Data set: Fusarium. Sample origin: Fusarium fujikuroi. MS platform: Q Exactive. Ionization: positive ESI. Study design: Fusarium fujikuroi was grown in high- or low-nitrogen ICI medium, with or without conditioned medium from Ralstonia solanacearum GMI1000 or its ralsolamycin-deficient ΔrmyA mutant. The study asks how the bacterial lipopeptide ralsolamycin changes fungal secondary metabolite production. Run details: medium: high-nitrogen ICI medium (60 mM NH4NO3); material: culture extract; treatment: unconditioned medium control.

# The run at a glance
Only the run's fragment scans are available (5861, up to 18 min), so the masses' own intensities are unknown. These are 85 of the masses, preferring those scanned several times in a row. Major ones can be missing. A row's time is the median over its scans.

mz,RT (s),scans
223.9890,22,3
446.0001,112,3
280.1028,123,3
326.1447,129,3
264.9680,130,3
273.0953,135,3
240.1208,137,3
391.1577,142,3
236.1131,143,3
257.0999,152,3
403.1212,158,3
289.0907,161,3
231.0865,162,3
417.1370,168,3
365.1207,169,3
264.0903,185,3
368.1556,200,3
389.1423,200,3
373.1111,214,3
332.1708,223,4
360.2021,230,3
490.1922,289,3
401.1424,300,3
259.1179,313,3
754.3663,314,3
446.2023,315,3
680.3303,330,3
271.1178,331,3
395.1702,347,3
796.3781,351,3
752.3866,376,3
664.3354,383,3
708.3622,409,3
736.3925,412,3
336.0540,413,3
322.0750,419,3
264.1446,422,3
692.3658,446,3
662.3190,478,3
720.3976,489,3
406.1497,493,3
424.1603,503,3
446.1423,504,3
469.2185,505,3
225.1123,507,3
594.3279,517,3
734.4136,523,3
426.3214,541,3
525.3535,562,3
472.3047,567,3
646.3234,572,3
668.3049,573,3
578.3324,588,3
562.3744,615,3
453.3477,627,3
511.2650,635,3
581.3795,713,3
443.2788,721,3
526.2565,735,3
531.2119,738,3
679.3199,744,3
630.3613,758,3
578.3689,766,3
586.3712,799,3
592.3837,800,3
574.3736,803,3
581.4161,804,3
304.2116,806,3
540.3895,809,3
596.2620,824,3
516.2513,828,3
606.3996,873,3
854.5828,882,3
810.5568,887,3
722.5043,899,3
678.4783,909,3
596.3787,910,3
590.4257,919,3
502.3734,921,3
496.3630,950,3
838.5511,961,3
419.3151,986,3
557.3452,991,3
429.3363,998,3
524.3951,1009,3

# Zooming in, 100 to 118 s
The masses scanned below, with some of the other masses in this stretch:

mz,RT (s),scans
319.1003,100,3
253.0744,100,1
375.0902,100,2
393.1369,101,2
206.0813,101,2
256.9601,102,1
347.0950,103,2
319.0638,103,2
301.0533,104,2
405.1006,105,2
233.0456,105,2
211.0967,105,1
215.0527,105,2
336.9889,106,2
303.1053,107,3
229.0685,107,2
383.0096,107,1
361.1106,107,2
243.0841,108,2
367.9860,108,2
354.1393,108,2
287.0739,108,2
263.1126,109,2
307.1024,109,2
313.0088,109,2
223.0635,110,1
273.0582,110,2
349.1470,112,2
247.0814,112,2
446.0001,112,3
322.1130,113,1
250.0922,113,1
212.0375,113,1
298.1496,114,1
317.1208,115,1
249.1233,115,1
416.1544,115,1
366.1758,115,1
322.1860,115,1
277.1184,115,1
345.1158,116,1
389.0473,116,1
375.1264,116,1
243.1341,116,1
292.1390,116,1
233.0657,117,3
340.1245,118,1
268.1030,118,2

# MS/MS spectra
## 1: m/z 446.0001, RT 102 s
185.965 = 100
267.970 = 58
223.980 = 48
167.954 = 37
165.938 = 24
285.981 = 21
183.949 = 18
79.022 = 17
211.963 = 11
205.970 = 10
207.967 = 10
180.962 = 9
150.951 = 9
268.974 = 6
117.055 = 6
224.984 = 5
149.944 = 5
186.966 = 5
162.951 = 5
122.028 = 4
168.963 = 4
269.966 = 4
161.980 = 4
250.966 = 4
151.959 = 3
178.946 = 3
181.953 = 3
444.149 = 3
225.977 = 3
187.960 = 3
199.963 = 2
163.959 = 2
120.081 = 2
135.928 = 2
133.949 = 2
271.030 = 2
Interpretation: Likely inorganic or metal-containing ion. Confidence 0.80.

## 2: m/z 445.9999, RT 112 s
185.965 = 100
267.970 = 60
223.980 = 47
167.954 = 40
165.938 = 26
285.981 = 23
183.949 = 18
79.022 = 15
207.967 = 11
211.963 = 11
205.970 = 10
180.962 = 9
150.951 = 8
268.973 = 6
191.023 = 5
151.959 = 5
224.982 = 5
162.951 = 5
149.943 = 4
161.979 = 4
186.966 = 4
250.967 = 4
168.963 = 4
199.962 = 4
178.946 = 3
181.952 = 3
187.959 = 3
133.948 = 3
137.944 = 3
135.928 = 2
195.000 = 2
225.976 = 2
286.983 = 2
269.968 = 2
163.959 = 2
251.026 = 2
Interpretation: Likely inorganic or metal-containing ion. Confidence 0.80.

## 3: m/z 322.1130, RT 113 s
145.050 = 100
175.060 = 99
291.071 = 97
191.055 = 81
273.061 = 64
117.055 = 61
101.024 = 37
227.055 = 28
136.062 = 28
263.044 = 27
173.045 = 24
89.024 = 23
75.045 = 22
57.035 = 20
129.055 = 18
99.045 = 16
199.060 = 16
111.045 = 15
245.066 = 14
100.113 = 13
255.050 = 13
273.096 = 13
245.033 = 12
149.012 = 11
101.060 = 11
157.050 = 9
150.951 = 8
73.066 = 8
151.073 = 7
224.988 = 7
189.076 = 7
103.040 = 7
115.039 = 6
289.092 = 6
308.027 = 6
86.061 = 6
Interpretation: Ion formula probably C12H20NO9+. Confidence 0.59.
Peak assignments:
  291.071 = C11H15O9+
  273.061 = C11H13O8+
  255.050 = C11H11O7+
  245.066 = C10H13O7+
  227.055 = C10H11O6+
  199.060 = C9H11O5+
  191.055 = C7H11O6+
  189.076 = C8H13O5+
  175.060 = C7H11O5+
  173.045 = C7H9O5+
  157.050 = C7H9O4+
  145.050 = C6H9O4+
  129.055 = C6H9O3+
  117.055 = C5H9O3+
  115.039 = C5H7O3+
  111.045 = C6H7O2+
  103.040 = C4H7O3+
  101.060 = C5H9O2+
  101.024 = C4H5O3+
  100.113 = C6H14N+
  99.045 = C5H7O2+
  89.024 = C3H5O3+
  86.061 = C4H8NO+
  75.045 = C3H7O2+
  73.066 = C4H9O+
  57.035 = C3H5O+

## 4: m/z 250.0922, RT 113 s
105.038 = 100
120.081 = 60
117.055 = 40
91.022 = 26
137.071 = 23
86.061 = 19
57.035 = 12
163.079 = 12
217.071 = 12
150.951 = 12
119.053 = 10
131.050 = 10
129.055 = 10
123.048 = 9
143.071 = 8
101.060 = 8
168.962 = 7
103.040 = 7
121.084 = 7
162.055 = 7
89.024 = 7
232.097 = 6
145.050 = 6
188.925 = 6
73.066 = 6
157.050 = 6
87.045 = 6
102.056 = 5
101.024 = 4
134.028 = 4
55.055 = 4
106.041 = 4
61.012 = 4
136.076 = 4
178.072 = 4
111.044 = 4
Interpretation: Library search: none. No formula scored well. Small ions: 137.071 C7H9N2O+, 129.055 C6H9O3+, 117.055 C5H9O3+, 103.040 C4H7O3+, 102.056 C4H8NO2+, 101.060 C5H9O2+, 89.024 C3H5O3+, 87.045 C4H7O2+, 86.061 C4H8NO+.

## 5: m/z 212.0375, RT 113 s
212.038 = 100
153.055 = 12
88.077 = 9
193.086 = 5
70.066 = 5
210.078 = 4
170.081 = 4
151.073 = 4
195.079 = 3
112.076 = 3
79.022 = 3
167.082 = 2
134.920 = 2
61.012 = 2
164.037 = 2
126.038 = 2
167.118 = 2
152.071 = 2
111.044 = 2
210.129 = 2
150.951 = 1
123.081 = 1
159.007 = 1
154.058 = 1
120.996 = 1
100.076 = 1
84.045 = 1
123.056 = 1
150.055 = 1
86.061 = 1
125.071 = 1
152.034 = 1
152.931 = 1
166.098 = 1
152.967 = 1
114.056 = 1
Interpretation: Ion formula probably C9H10NO3S+.

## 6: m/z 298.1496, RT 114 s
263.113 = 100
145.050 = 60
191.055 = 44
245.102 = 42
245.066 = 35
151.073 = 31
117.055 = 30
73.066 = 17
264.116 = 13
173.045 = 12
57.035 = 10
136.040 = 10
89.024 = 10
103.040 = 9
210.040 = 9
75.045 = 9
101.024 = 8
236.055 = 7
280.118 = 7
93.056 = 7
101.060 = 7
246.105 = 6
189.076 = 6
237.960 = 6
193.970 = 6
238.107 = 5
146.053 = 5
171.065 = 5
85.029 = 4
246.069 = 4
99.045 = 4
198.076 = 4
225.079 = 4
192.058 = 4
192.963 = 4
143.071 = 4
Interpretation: C11H24NO8+; most likely C11H20O8 as [M+NH4]+. No structure assigned. Confidence 0.98.
Peak assignments:
  263.113 = C11H19O7+
  245.102 = C11H17O6+
  198.076 = C9H12NO4+
  189.076 = C8H13O5+
  171.065 = C8H11O4+
  145.050 = C6H9O4+
  117.055 = C5H9O3+
  103.040 = C4H7O3+
  101.060 = C5H9O2+
  101.024 = C4H5O3+
  99.045 = C5H7O2+
  93.056 = C3H9O3+
  89.024 = C3H5O3+
  85.029 = C4H5O2+
  75.045 = C3H7O2+
  73.066 = C4H9O+
  57.035 = C3H5O+

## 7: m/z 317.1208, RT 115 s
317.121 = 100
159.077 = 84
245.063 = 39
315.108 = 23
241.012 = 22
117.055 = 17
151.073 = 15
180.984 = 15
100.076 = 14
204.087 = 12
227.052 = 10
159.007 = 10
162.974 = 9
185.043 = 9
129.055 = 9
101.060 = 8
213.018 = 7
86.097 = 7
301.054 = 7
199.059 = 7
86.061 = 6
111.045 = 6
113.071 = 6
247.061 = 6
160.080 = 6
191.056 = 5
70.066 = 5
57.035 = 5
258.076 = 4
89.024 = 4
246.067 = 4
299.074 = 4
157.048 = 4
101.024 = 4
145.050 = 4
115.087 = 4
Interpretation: Ion formula probably C12H22NaO8+. This ion alone may not settle the call.

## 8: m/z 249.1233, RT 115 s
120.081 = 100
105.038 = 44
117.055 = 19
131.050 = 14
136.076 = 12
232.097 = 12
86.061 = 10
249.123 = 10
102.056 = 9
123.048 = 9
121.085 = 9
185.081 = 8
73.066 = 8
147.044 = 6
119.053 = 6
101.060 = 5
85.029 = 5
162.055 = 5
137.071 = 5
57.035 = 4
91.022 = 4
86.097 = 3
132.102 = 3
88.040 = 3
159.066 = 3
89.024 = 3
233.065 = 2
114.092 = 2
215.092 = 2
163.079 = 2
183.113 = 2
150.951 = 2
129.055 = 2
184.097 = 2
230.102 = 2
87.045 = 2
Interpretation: C13H17N2O3+; most likely C13H16N2O3 as [M+H]+. No structure assigned. Confidence 0.72.
Peak assignments:
  249.123 = C13H17N2O3+ (precursor)
  232.097 = C13H14NO3+
  162.055 = C9H8NO2+
  147.044 = C9H7O2+
  137.071 = C7H9N2O+
  136.076 = C8H10NO+
  131.050 = C9H7O+
  120.081 = C8H10N+
  117.055 = C5H9O3+
  102.056 = C4H8NO2+
  101.060 = C5H9O2+
  86.061 = C4H8NO+
  85.029 = C4H5O2+
  73.066 = C4H9O+
  57.035 = C3H5O+

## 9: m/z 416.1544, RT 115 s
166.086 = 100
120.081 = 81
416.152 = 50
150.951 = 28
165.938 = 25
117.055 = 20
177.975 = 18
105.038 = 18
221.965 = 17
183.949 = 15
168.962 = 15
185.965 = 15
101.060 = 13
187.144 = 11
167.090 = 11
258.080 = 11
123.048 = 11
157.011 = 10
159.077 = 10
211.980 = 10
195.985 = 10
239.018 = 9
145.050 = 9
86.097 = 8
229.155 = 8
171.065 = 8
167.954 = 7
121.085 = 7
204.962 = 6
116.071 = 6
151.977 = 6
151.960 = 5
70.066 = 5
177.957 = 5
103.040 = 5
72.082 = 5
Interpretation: Ion formula probably C18H26NO10+. Confidence 0.53.
Peak assignments:
  416.152 = C18H26NO10+ (precursor)
  177.975 = C4H2O8+•
  171.065 = C8H11O4+
  166.086 = C9H12NO2+
  145.050 = C6H9O4+
  120.081 = C8H10N+
  117.055 = C5H9O3+
  116.071 = C5H10NO2+
  103.040 = C4H7O3+
  101.060 = C5H9O2+
  86.097 = C5H12N+
  72.082 = C4H10N+
  70.066 = C4H8N+

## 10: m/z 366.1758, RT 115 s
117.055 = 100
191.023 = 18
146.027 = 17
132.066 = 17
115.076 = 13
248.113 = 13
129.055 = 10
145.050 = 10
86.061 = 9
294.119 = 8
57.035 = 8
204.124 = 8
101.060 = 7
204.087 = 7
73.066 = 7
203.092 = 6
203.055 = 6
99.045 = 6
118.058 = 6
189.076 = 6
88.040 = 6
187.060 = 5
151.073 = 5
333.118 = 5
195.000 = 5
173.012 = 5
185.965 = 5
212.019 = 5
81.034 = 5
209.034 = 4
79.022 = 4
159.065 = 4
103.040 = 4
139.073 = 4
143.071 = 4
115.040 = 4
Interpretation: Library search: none. Ranked ion formulas (unconfirmed): C15H28NO9+ 0.45. Small ions: 132.066 C5H10NO3+, 129.055 C6H9O3+, 117.055 C5H9O3+, 115.076 C6H11O2+, 101.060 C5H9O2+, 99.045 C5H7O2+, 88.040 C3H6NO2+, 86.061 C4H8NO+.

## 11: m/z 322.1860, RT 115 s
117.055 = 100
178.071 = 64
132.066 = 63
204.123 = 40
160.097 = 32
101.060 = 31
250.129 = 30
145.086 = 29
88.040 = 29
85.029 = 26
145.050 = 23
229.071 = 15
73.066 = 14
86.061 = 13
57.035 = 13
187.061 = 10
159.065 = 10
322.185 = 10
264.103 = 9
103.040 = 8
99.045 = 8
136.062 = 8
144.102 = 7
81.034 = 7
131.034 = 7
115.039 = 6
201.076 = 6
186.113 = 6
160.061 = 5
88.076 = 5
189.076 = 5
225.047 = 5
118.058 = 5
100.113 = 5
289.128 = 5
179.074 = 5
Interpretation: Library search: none. No formula scored well. Small ions: 145.086 C7H13O3+, 144.102 C7H14NO2+, 132.066 C5H10NO3+, 117.055 C5H9O3+, 115.039 C5H7O3+, 103.040 C4H7O3+, 101.060 C5H9O2+, 100.113 C6H14N+, 99.045 C5H7O2+, 88.076 C4H10NO+, 88.040 C3H6NO2+, 86.061 C4H8NO+, 85.029 C4H5O2+, 81.034 C5H5O+.

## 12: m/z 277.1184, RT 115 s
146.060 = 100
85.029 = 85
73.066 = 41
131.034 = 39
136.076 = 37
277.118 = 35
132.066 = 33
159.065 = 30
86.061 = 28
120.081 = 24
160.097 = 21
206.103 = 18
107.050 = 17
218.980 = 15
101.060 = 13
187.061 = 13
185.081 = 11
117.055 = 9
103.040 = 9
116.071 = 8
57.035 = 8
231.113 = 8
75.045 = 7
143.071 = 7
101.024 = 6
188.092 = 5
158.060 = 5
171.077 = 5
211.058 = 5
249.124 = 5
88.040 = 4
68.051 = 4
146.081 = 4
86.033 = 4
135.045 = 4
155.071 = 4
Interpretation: C14H17N2O4+; most likely C14H16N2O4 as [M+H]+. No structure assigned. Confidence 0.81.
Peak assignments:
  249.124 = C13H17N2O3+
  231.113 = C13H15N2O2+
  188.092 = C8H14NO4+
  185.081 = C9H13O4+
  171.077 = C7H11N2O3+
  159.065 = C7H11O4+
  158.060 = C10H8NO+
  146.060 = C9H8NO+
  136.076 = C8H10NO+
  132.066 = C5H10NO3+
  131.034 = C5H7O4+
  120.081 = C8H10N+
  117.055 = C5H9O3+
  116.071 = C5H10NO2+
  107.050 = C7H7O+
  103.040 = C4H7O3+
  101.060 = C5H9O2+
  101.024 = C4H5O3+
  88.040 = C3H6NO2+
  86.061 = C4H8NO+
  85.029 = C4H5O2+
  75.045 = C3H7O2+
  73.066 = C4H9O+
  68.051 = C4H6N+
  57.035 = C3H5O+

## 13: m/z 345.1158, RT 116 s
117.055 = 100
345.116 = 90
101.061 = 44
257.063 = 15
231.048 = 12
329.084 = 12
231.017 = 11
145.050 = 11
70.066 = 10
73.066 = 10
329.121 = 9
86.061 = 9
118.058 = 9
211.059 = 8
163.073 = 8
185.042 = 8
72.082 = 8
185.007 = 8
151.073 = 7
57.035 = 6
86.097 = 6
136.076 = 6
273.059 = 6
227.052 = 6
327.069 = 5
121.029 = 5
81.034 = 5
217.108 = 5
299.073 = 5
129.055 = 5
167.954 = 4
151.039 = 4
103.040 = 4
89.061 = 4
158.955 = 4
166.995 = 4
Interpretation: Ion formula probably C13H22NaO9+. This ion alone may not settle the call. Confidence 0.74.
Peak assignments:
  345.116 = C13H22NaO9+ (precursor)
  329.084 = C12H18NaO9+
  299.073 = C11H16NaO8+
  273.059 = C9H14NaO8+
  257.063 = C9H14NaO7+
  231.048 = C7H12NaO7+
  227.052 = C8H12NaO6+
  217.108 = C10H17O5+
  211.059 = C8H12NaO5+
  185.042 = C6H10NaO5+
  185.007 = C5H6NaO6+
  166.995 = C5H4NaO5+
  163.073 = C8H12NaO2+
  151.073 = C7H12NaO2+
  151.039 = C8H7O3+
  145.050 = C6H9O4+
  129.055 = C6H9O3+
  121.029 = C7H5O2+
  117.055 = C5H9O3+
  103.040 = C4H7O3+
  101.061 = C5H9O2+
  89.061 = C4H9O2+
  81.034 = C5H5O+
  73.066 = C4H9O+
  57.035 = C3H5O+

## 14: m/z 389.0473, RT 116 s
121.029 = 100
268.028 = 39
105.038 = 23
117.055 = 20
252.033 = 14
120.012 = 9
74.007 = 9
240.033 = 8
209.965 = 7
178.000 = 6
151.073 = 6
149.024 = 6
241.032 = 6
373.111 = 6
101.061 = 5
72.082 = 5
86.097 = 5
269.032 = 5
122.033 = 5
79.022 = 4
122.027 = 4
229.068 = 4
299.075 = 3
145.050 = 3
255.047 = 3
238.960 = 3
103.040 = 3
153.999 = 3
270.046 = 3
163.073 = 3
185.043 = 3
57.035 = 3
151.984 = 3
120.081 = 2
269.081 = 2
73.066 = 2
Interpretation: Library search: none. Ranked ion formulas (unconfirmed): C14H17N2O7S2+ 0.39. Small ions: 117.055 C5H9O3+, 101.061 C5H9O2+, 86.097 C5H12N+.

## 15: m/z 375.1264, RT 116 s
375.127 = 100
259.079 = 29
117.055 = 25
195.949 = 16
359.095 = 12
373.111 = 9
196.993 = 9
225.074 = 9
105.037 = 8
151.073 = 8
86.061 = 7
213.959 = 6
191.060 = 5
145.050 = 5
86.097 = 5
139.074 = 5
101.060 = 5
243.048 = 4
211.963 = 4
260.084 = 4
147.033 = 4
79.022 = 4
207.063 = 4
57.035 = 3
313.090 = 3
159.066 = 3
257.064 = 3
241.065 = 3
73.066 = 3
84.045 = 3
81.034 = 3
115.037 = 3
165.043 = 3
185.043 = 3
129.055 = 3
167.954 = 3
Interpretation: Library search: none. No formula scored well. Small ions: 129.055 C6H9O3+, 117.055 C5H9O3+, 101.060 C5H9O2+, 86.097 C5H12N+, 86.061 C4H8NO+, 84.045 C4H6NO+, 81.034 C5H5O+. Commonly read as 86.097 (leucine or isoleucine immonium), though other structures fit.

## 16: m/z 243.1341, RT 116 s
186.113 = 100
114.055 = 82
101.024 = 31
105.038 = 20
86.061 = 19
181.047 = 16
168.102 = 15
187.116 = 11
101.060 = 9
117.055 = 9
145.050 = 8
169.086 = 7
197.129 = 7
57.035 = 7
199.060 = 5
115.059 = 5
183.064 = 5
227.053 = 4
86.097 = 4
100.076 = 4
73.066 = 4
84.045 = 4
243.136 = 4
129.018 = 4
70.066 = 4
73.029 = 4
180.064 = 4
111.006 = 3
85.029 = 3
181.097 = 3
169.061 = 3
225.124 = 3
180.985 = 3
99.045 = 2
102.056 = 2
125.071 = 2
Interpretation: Composition C11H19N2O4+; not identified further. Confidence 1.00.
Peak assignments:
  243.136 = C11H19N2O4+ (precursor)
  197.129 = C10H17N2O2+
  186.113 = C9H16NO3+
  169.086 = C9H13O3+
  168.102 = C9H14NO2+
  145.050 = C6H9O4+
  117.055 = C5H9O3+
  114.055 = C5H8NO2+
  101.060 = C5H9O2+
  101.024 = C4H5O3+
  100.076 = C5H10NO+
  86.097 = C5H12N+
  86.061 = C4H8NO+

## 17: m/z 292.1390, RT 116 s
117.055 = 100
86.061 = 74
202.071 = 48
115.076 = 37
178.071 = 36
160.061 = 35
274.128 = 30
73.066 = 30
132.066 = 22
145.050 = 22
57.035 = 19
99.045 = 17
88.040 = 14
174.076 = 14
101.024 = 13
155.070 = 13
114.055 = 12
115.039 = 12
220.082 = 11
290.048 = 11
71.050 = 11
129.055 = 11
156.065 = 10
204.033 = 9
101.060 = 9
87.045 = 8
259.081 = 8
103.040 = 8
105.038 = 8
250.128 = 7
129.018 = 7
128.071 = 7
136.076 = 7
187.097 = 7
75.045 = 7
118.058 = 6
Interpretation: C12H22NO7+; most likely C12H21NO7 as [M+H]+. No structure assigned. Confidence 0.97.
Peak assignments:
  274.128 = C12H20NO6+
  250.128 = C10H20NO6+
  220.082 = C8H14NO6+
  202.071 = C8H12NO5+
  187.097 = C9H15O4+
  178.071 = C6H12NO5+
  174.076 = C7H12NO4+
  160.061 = C6H10NO4+
  156.065 = C7H10NO3+
  155.070 = C8H11O3+
  145.050 = C6H9O4+
  136.076 = C8H10NO+
  132.066 = C5H10NO3+
  129.055 = C6H9O3+
  129.018 = C5H5O4+
  128.071 = C6H10NO2+
  117.055 = C5H9O3+
  115.076 = C6H11O2+
  115.039 = C5H7O3+
  114.055 = C5H8NO2+
  103.040 = C4H7O3+
  101.060 = C5H9O2+
  101.024 = C4H5O3+
  99.045 = C5H7O2+
  88.040 = C3H6NO2+
  87.045 = C4H7O2+
  86.061 = C4H8NO+
  75.045 = C3H7O2+
  73.066 = C4H9O+
  71.050 = C4H7O+
  57.035 = C3H5O+

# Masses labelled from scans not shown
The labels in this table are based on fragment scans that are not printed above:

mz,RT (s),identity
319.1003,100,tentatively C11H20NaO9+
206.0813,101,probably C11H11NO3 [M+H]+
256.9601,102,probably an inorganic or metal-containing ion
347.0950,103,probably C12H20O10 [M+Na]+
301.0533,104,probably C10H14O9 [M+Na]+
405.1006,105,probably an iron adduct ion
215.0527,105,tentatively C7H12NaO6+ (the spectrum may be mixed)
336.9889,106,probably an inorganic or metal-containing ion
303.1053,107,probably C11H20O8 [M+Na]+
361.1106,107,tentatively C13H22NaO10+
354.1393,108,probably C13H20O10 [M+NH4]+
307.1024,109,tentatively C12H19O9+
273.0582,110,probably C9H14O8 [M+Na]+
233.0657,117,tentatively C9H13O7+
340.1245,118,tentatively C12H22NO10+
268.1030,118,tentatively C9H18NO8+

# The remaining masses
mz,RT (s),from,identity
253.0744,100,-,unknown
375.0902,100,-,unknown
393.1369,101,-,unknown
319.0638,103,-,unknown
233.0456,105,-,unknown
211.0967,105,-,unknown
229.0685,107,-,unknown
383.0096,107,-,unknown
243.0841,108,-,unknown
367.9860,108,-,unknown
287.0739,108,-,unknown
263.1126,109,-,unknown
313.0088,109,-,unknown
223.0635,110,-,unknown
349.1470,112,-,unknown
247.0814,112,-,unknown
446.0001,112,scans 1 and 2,probably an inorganic or metal-containing ion
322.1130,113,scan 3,tentatively C12H20NO9+
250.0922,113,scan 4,unknown
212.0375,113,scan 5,tentatively C9H10NO3S+
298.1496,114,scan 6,probably C11H20O8 [M+NH4]+
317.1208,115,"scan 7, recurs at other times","tentatively C12H22NaO8+ (perhaps background, or a peak's tail)"
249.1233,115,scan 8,probably C13H16N2O3 [M+H]+
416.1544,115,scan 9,tentatively C18H26NO10+
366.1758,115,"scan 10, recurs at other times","unknown (perhaps background, or a peak's tail)"
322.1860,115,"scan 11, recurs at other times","unknown (perhaps background, or a peak's tail)"
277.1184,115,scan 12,probably C14H16N2O4 [M+H]+
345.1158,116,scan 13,tentatively C13H22NaO9+
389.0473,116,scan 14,unknown
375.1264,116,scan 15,unknown
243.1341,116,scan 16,C11H19N2O4+
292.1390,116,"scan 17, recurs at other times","probably C12H21NO7 [M+H]+ (perhaps background, or a peak's tail)"